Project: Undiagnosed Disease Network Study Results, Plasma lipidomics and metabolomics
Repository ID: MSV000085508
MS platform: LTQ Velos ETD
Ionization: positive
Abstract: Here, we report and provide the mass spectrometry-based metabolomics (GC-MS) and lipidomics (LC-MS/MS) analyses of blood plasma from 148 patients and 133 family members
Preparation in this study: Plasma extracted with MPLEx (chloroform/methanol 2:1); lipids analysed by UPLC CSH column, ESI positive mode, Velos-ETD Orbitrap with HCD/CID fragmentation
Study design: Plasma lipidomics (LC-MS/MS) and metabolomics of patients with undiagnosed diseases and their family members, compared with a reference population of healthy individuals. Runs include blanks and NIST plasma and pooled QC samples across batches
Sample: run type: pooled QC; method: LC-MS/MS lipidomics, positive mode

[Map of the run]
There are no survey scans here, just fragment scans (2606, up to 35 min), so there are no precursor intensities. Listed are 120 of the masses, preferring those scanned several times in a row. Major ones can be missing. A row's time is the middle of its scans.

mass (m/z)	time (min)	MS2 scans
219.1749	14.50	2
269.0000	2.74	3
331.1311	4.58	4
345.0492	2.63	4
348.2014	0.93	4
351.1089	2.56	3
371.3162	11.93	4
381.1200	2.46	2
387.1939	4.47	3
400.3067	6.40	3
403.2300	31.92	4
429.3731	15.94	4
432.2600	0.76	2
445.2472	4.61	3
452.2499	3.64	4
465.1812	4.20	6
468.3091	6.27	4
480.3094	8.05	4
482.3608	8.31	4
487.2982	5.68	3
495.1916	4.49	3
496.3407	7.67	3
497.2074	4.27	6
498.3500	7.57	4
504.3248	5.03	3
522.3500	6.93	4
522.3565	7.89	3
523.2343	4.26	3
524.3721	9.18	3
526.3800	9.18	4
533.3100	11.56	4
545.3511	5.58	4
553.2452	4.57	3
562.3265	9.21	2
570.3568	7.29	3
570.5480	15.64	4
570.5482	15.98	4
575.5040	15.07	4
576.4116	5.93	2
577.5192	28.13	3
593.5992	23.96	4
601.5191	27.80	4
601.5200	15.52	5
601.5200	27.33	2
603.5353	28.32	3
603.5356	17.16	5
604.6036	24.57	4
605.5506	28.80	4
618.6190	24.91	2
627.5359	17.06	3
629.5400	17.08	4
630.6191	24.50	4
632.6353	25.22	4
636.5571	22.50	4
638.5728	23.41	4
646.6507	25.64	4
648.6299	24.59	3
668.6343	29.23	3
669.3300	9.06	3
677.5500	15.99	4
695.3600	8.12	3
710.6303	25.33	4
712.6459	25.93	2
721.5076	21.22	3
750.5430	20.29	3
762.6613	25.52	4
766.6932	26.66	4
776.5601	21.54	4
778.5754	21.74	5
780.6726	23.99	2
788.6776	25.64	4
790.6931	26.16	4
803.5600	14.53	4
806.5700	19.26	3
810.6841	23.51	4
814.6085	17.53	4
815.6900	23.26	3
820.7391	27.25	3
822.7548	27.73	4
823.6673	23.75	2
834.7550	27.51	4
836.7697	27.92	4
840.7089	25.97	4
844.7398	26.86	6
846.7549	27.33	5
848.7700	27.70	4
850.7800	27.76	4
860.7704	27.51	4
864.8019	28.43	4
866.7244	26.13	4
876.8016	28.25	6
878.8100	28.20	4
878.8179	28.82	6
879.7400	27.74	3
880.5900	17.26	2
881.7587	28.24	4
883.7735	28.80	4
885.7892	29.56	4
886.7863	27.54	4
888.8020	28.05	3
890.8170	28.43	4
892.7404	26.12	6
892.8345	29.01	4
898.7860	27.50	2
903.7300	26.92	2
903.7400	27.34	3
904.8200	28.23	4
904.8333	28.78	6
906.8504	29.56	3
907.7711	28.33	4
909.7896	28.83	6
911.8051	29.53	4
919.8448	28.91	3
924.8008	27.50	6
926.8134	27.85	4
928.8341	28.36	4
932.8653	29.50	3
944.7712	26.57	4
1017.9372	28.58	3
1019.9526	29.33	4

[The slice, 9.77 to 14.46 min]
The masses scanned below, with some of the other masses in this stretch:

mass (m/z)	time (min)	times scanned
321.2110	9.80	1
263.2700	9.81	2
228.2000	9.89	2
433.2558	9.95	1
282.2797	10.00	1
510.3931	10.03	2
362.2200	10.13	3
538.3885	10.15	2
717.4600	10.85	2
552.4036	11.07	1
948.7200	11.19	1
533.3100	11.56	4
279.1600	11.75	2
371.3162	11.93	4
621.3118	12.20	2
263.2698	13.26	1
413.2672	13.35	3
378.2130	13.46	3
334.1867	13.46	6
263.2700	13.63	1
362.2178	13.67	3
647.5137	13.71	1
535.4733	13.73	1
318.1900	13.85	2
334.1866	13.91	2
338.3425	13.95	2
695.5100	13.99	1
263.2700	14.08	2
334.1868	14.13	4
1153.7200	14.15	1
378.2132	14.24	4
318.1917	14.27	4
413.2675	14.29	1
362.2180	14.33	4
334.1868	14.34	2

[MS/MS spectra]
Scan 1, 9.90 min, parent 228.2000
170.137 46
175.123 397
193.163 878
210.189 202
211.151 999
Neutral losses: H2O to 210.189, H2O + NH3 to 193.163.

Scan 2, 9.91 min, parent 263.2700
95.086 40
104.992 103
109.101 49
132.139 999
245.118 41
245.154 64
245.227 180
Ion formula probably C14H35N2O2+. Estimated probability 0.74.
Annotated peaks: 95.086 = C7H11+; 109.101 = C8H13+; 132.139 = C7H18NO+ loss of C7H17NO

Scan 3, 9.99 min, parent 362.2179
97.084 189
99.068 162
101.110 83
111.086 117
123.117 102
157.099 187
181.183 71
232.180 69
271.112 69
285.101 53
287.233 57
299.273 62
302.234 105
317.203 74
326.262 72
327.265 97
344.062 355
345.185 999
Ion formula C17H32NO7+; adduct and structure open. A better scan would help confirm this.

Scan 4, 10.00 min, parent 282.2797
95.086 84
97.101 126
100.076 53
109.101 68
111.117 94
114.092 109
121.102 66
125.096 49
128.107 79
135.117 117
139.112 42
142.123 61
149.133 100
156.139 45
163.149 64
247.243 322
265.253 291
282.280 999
A weak lead: FA 18:1 amide, C18H35NO, [M+H]+. Estimated probability 0.53.
Annotated peaks: 95.086 = C7H11+ loss of C11H25NO; 97.101 = C7H13+ loss of C11H23NO; 100.076 = C5H10NO+ loss of C13H26; 109.101 = C8H13+ loss of C10H23NO; 111.117 = C8H15+ loss of C10H21NO; 114.092 = C6H12NO+ loss of C12H24; 121.102 = C9H13+; 125.096 = C8H13O+ loss of C10H23N; 128.107 = C7H14NO+ loss of C11H22; 135.117 = C10H15+; 139.112 = C9H15O+ loss of C9H21N; 142.123 = C8H16NO+ loss of C10H20; 149.133 = C11H17+; 156.139 = C9H18NO+ loss of C9H18; 247.243 = C18H31+ loss of H2O + NH3; 265.253 = C18H33O+ loss of NH3; 282.280 = C18H36NO+ precursor

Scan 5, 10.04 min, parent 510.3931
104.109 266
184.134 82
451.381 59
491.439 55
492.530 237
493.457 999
Ion formula probably C26H57NO6P+. Much of the strong signal is not assigned to this ion.

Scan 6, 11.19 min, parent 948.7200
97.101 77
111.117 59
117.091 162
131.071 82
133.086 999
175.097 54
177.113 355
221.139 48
Tentatively CCCCCCCCCCCCCCCCCCOCCOCCOCCOCCOCCOCCOCCOCCOCCOCCOCCOCCOCCOCCOCCO or a related isomer (C48H98O16, [M+NH4]+). Estimated probability 0.62. Likely class: Organooxygen compounds.
Annotated peaks: 97.101 = C7H13+; 111.117 = C8H15+; 117.091 = C6H13O2+; 131.071 = C6H11O3+; 133.086 = C6H13O3+; 175.097 = C8H15O4+; 177.113 = C8H17O4+; 221.139 = C10H21O5+

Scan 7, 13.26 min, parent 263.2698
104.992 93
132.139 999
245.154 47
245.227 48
Ion formula probably C14H35N2O2+. Estimated probability 0.74.
Annotated peaks: 132.139 = C7H18NO+ loss of C7H17NO

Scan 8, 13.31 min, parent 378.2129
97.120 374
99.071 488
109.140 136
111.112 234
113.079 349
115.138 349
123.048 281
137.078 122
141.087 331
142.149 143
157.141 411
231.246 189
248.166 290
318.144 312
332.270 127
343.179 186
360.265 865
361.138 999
Ion formula probably C17H32NO8+. A better scan would help confirm this. Much of the strong signal is not assigned to this ion.

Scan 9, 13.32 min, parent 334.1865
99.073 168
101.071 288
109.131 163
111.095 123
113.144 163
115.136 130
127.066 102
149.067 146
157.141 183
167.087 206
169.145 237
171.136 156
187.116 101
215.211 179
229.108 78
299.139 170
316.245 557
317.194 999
By mass alone: 169.145 C8H17N4+, 101.071 C4H9N2O+.

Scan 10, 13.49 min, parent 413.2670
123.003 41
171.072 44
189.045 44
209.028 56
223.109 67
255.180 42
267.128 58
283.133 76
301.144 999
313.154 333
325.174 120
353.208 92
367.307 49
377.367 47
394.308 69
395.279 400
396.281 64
Ion formula probably C24H38NaO4+. A better scan would help confirm this.

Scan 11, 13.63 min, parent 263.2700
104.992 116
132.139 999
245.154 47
Ion formula probably C14H35N2O2+. Estimated probability 0.74.
Annotated peaks: 132.139 = C7H18NO+ loss of C7H17NO

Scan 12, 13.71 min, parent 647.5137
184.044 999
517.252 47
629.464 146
Ion formula probably C35H72N2O6P+. A better scan would help confirm this. Estimated probability 0.79.

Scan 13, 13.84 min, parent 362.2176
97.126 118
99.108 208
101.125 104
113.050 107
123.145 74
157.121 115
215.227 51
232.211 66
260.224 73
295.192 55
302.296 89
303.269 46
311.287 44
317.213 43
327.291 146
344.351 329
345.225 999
Ion formula C17H32NO7+; adduct and structure open. A better scan would help confirm this. Much of the strong signal is not assigned to this ion.

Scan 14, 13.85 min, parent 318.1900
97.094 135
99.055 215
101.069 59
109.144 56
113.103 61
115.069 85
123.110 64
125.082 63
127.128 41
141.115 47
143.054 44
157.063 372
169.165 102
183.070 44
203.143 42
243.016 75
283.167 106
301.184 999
Ion formula C15H28NO6+; adduct and structure open. A better scan would help confirm this. Much of the strong signal is not assigned to this ion.

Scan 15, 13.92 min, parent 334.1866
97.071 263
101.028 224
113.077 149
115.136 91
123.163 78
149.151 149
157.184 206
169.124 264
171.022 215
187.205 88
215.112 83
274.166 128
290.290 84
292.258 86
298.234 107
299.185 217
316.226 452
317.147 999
Neutral losses: C2H4O2 to 274.166.

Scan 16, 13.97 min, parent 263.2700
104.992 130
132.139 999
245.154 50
Ion formula probably C14H35N2O2+. Estimated probability 0.74.
Annotated peaks: 132.139 = C7H18NO+ loss of C7H17NO

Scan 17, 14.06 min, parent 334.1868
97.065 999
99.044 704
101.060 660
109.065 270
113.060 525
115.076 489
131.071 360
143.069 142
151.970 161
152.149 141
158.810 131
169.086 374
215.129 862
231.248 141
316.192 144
Ion formula probably C15H28NO7+. The call may need more than this one scan. Estimated probability 0.81.
Annotated peaks: 97.065 = C6H9O+; 99.044 = C5H7O2+; 101.060 = C5H9O2+; 109.065 = C7H9O+; 113.060 = C6H9O2+; 115.076 = C6H11O2+; 131.071 = C6H11O3+; 169.086 = C9H13O3+ loss of C6H15NO4; 215.129 = C11H19O4+ loss of C4H9NO3

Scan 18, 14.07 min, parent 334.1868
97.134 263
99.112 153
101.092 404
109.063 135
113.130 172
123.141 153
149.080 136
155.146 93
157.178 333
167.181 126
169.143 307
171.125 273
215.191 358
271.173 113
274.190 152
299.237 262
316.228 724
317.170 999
No annotation.

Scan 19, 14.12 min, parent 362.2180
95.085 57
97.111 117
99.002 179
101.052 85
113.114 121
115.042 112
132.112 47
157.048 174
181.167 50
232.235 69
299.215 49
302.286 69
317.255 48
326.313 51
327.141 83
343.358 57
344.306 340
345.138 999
Ion formula C17H32NO7+; adduct and structure open. A better scan would help confirm this. Much of the strong signal is not assigned to this ion.

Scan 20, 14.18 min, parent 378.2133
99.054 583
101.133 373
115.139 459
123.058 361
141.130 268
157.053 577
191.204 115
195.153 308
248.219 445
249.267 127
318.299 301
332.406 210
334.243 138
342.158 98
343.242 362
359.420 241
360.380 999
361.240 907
By mass alone: 101.133 C7H17+.

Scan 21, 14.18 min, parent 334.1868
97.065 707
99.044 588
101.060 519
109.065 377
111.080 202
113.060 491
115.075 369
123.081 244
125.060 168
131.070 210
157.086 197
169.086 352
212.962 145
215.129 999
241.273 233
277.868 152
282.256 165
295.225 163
Ion formula probably C15H28NO7+. The call may need more than this one scan. Estimated probability 0.80.
Annotated peaks: 97.065 = C6H9O+; 99.044 = C5H7O2+; 101.060 = C5H9O2+; 109.065 = C7H9O+; 111.080 = C7H11O+; 113.060 = C6H9O2+; 115.075 = C6H11O2+; 123.081 = C8H11O+; 125.060 = C7H9O2+; 131.070 = C6H11O3+; 157.086 = C8H13O3+ loss of C7H15NO4; 169.086 = C9H13O3+ loss of C6H15NO4; 215.129 = C11H19O4+ loss of C4H9NO3

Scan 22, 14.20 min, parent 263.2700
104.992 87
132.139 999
Ion formula probably C14H35N2O2+. Estimated probability 0.74.
Annotated peaks: 132.139 = C7H18NO+ loss of C7H17NO

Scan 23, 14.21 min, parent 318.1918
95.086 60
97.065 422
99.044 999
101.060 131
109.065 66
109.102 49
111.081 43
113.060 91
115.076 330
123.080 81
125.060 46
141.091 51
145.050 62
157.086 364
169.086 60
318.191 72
Ion C15H28NO6+, likely [M+NH4]+ of C15H24O6; structure open. Estimated probability 0.87.
Possible structures for C15H24O6 [M+NH4]+ (probability): CC=COC1C(C2COC(C)(C)O2)OC2OC(C)(C)OC21 0.11; something else 0.89
Annotated peaks: 95.086 = C7H11+; 97.065 = C6H9O+; 99.044 = C5H7O2+; 101.060 = C5H9O2+; 109.065 = C7H9O+; 109.102 = C8H13+; 111.081 = C7H11O+; 113.060 = C6H9O2+; 115.076 = C6H11O2+; 123.080 = C8H11O+ loss of C7H17NO5; 125.060 = C7H9O2+ loss of C8H19NO4; 141.091 = C8H13O2+ loss of C7H15NO4; 145.050 = C6H9O4+ loss of C9H19NO2; 157.086 = C8H13O3+ loss of C7H15NO3; 169.086 = C9H13O3+ loss of C6H15NO3; 318.191 = C15H28NO6+ precursor

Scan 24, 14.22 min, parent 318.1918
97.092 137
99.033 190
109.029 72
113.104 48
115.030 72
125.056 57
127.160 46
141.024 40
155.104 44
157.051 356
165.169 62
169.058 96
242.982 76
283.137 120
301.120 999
Ion formula C15H28NO6+; adduct and structure open. A better scan would help confirm this. Much of the strong signal is not assigned to this ion.

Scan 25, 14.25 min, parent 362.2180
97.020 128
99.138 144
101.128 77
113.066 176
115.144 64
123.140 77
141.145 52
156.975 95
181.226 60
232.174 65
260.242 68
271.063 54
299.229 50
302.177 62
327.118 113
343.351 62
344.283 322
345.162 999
Ion formula C17H32NO7+; adduct and structure open. A better scan would help confirm this. Much of the strong signal is not assigned to this ion.

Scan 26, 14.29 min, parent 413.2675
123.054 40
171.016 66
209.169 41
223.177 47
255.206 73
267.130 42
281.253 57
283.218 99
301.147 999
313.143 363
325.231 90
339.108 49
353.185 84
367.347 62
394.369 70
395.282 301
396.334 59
Ion formula probably C24H38NaO4+. A better scan would help confirm this.

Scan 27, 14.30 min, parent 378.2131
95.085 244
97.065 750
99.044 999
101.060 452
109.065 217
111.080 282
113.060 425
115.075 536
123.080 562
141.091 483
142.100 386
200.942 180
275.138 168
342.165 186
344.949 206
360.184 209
Ion formula probably C17H32NO8+. The call may need more than this one scan. Estimated probability 0.56.
Annotated peaks: 95.085 = C7H11+; 97.065 = C6H9O+; 99.044 = C5H7O2+; 101.060 = C5H9O2+; 109.065 = C7H9O+; 113.060 = C6H9O2+; 115.075 = C6H11O2+; 123.080 = C8H11O+; 141.091 = C8H13O2+

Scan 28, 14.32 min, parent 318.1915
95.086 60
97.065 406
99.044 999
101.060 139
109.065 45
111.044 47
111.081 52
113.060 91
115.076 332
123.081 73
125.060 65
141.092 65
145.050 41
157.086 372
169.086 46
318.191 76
Ion C15H28NO6+, likely [M+NH4]+ of C15H24O6; structure open. Estimated probability 0.88.
Possible structures for C15H24O6 [M+NH4]+ (probability): CC=COC1C(C2COC(C)(C)O2)OC2OC(C)(C)OC21 0.11; something else 0.89
Annotated peaks: 95.086 = C7H11+; 97.065 = C6H9O+; 99.044 = C5H7O2+; 101.060 = C5H9O2+; 109.065 = C7H9O+; 111.044 = C6H7O2+; 111.081 = C7H11O+; 113.060 = C6H9O2+; 115.076 = C6H11O2+; 123.081 = C8H11O+ loss of C7H17NO5; 125.060 = C7H9O2+ loss of C8H19NO4; 141.092 = C8H13O2+ loss of C7H15NO4; 145.050 = C6H9O4+ loss of C9H19NO2; 157.086 = C8H13O3+ loss of C7H15NO3; 169.086 = C9H13O3+ loss of C6H15NO3; 318.191 = C15H28NO6+ precursor

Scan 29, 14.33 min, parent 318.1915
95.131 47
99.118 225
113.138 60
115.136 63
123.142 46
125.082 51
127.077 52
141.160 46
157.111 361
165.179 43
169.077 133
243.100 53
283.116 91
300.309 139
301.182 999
Ion formula C15H28NO6+; adduct and structure open. A better scan would help confirm this. Much of the strong signal is not assigned to this ion.

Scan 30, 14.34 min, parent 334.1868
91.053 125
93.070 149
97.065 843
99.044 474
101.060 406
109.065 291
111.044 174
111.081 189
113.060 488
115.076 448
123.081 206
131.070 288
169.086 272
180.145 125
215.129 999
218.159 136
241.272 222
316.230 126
Ion formula probably C15H28NO7+. The call may need more than this one scan. Estimated probability 0.81.
Annotated peaks: 93.070 = C7H9+; 97.065 = C6H9O+; 99.044 = C5H7O2+; 101.060 = C5H9O2+; 109.065 = C7H9O+; 111.044 = C6H7O2+; 111.081 = C7H11O+; 113.060 = C6H9O2+; 115.076 = C6H11O2+; 123.081 = C8H11O+; 131.070 = C6H11O3+; 169.086 = C9H13O3+ loss of C6H15NO4; 215.129 = C11H19O4+ loss of C4H9NO3

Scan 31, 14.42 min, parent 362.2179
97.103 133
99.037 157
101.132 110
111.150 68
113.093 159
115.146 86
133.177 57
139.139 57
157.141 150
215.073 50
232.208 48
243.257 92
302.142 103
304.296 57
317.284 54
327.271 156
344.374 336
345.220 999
Ion formula C17H32NO7+; adduct and structure open. A better scan would help confirm this. Much of the strong signal is not assigned to this ion.

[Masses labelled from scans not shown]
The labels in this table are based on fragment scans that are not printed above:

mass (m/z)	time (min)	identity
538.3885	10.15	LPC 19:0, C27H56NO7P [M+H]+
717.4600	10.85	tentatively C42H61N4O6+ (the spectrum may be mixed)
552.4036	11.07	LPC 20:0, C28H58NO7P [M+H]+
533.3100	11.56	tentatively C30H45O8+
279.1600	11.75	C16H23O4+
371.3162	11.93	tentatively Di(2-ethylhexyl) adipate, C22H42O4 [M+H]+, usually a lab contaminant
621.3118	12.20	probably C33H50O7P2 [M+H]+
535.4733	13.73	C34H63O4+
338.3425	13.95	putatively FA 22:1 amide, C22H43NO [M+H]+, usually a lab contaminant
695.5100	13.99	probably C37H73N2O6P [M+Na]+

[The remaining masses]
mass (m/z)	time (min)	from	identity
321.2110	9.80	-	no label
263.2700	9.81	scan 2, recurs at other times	tentatively C14H35N2O2+ (perhaps background, or a peak's tail)
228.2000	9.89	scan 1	no label
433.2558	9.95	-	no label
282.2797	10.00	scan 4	tentatively FA 18:1 amide, C18H35NO [M+H]+, usually a lab contaminant
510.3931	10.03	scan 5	tentatively C26H57NO6P+ (the spectrum may be mixed)
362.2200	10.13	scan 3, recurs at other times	probably C17H32NO7+ (perhaps background, or a peak's tail)
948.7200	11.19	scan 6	tentatively CCCCCCCCCCCCCCCCCCOCCOCCOCCOCCOCCOCCOCCOCCOCCOCCOCCOCCOCCOCCOCCO or an isomer, C48H98O16 [M+NH4]+, usually a lab contaminant
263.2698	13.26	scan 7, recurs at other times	tentatively C14H35N2O2+ (perhaps background, or a peak's tail)
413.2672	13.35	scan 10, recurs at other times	tentatively C24H38NaO4+ (perhaps background, or a peak's tail)
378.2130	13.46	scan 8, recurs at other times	tentatively C17H32NO8+ (the spectrum may be mixed) (perhaps background, or a peak's tail)
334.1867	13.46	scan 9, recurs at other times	no label (perhaps background, or a peak's tail)
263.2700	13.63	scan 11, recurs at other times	tentatively C14H35N2O2+ (perhaps background, or a peak's tail)
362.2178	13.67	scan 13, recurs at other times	probably C17H32NO7+ (the spectrum may be mixed) (perhaps background, or a peak's tail)
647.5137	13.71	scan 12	tentatively C35H72N2O6P+
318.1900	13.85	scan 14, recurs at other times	probably C15H28NO6+ (the spectrum may be mixed) (perhaps background, or a peak's tail)
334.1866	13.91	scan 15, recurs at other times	no label (perhaps background, or a peak's tail)
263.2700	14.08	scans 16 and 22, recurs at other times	tentatively C14H35N2O2+ (perhaps background, or a peak's tail)
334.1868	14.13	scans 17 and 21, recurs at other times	tentatively C15H28NO7+ (perhaps background, or a peak's tail)
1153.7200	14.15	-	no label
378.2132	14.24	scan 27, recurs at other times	tentatively C17H32NO8+ (perhaps background, or a peak's tail)
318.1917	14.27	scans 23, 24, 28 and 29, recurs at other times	probably C15H24O6 [M+NH4]+ (perhaps background, or a peak's tail)
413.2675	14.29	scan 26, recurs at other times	tentatively C24H38NaO4+ (perhaps background, or a peak's tail)
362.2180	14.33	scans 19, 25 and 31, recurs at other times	probably C17H32NO7+ (the spectrum may be mixed) (perhaps background, or a peak's tail)
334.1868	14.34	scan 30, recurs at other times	tentatively C15H28NO7+ (perhaps background, or a peak's tail)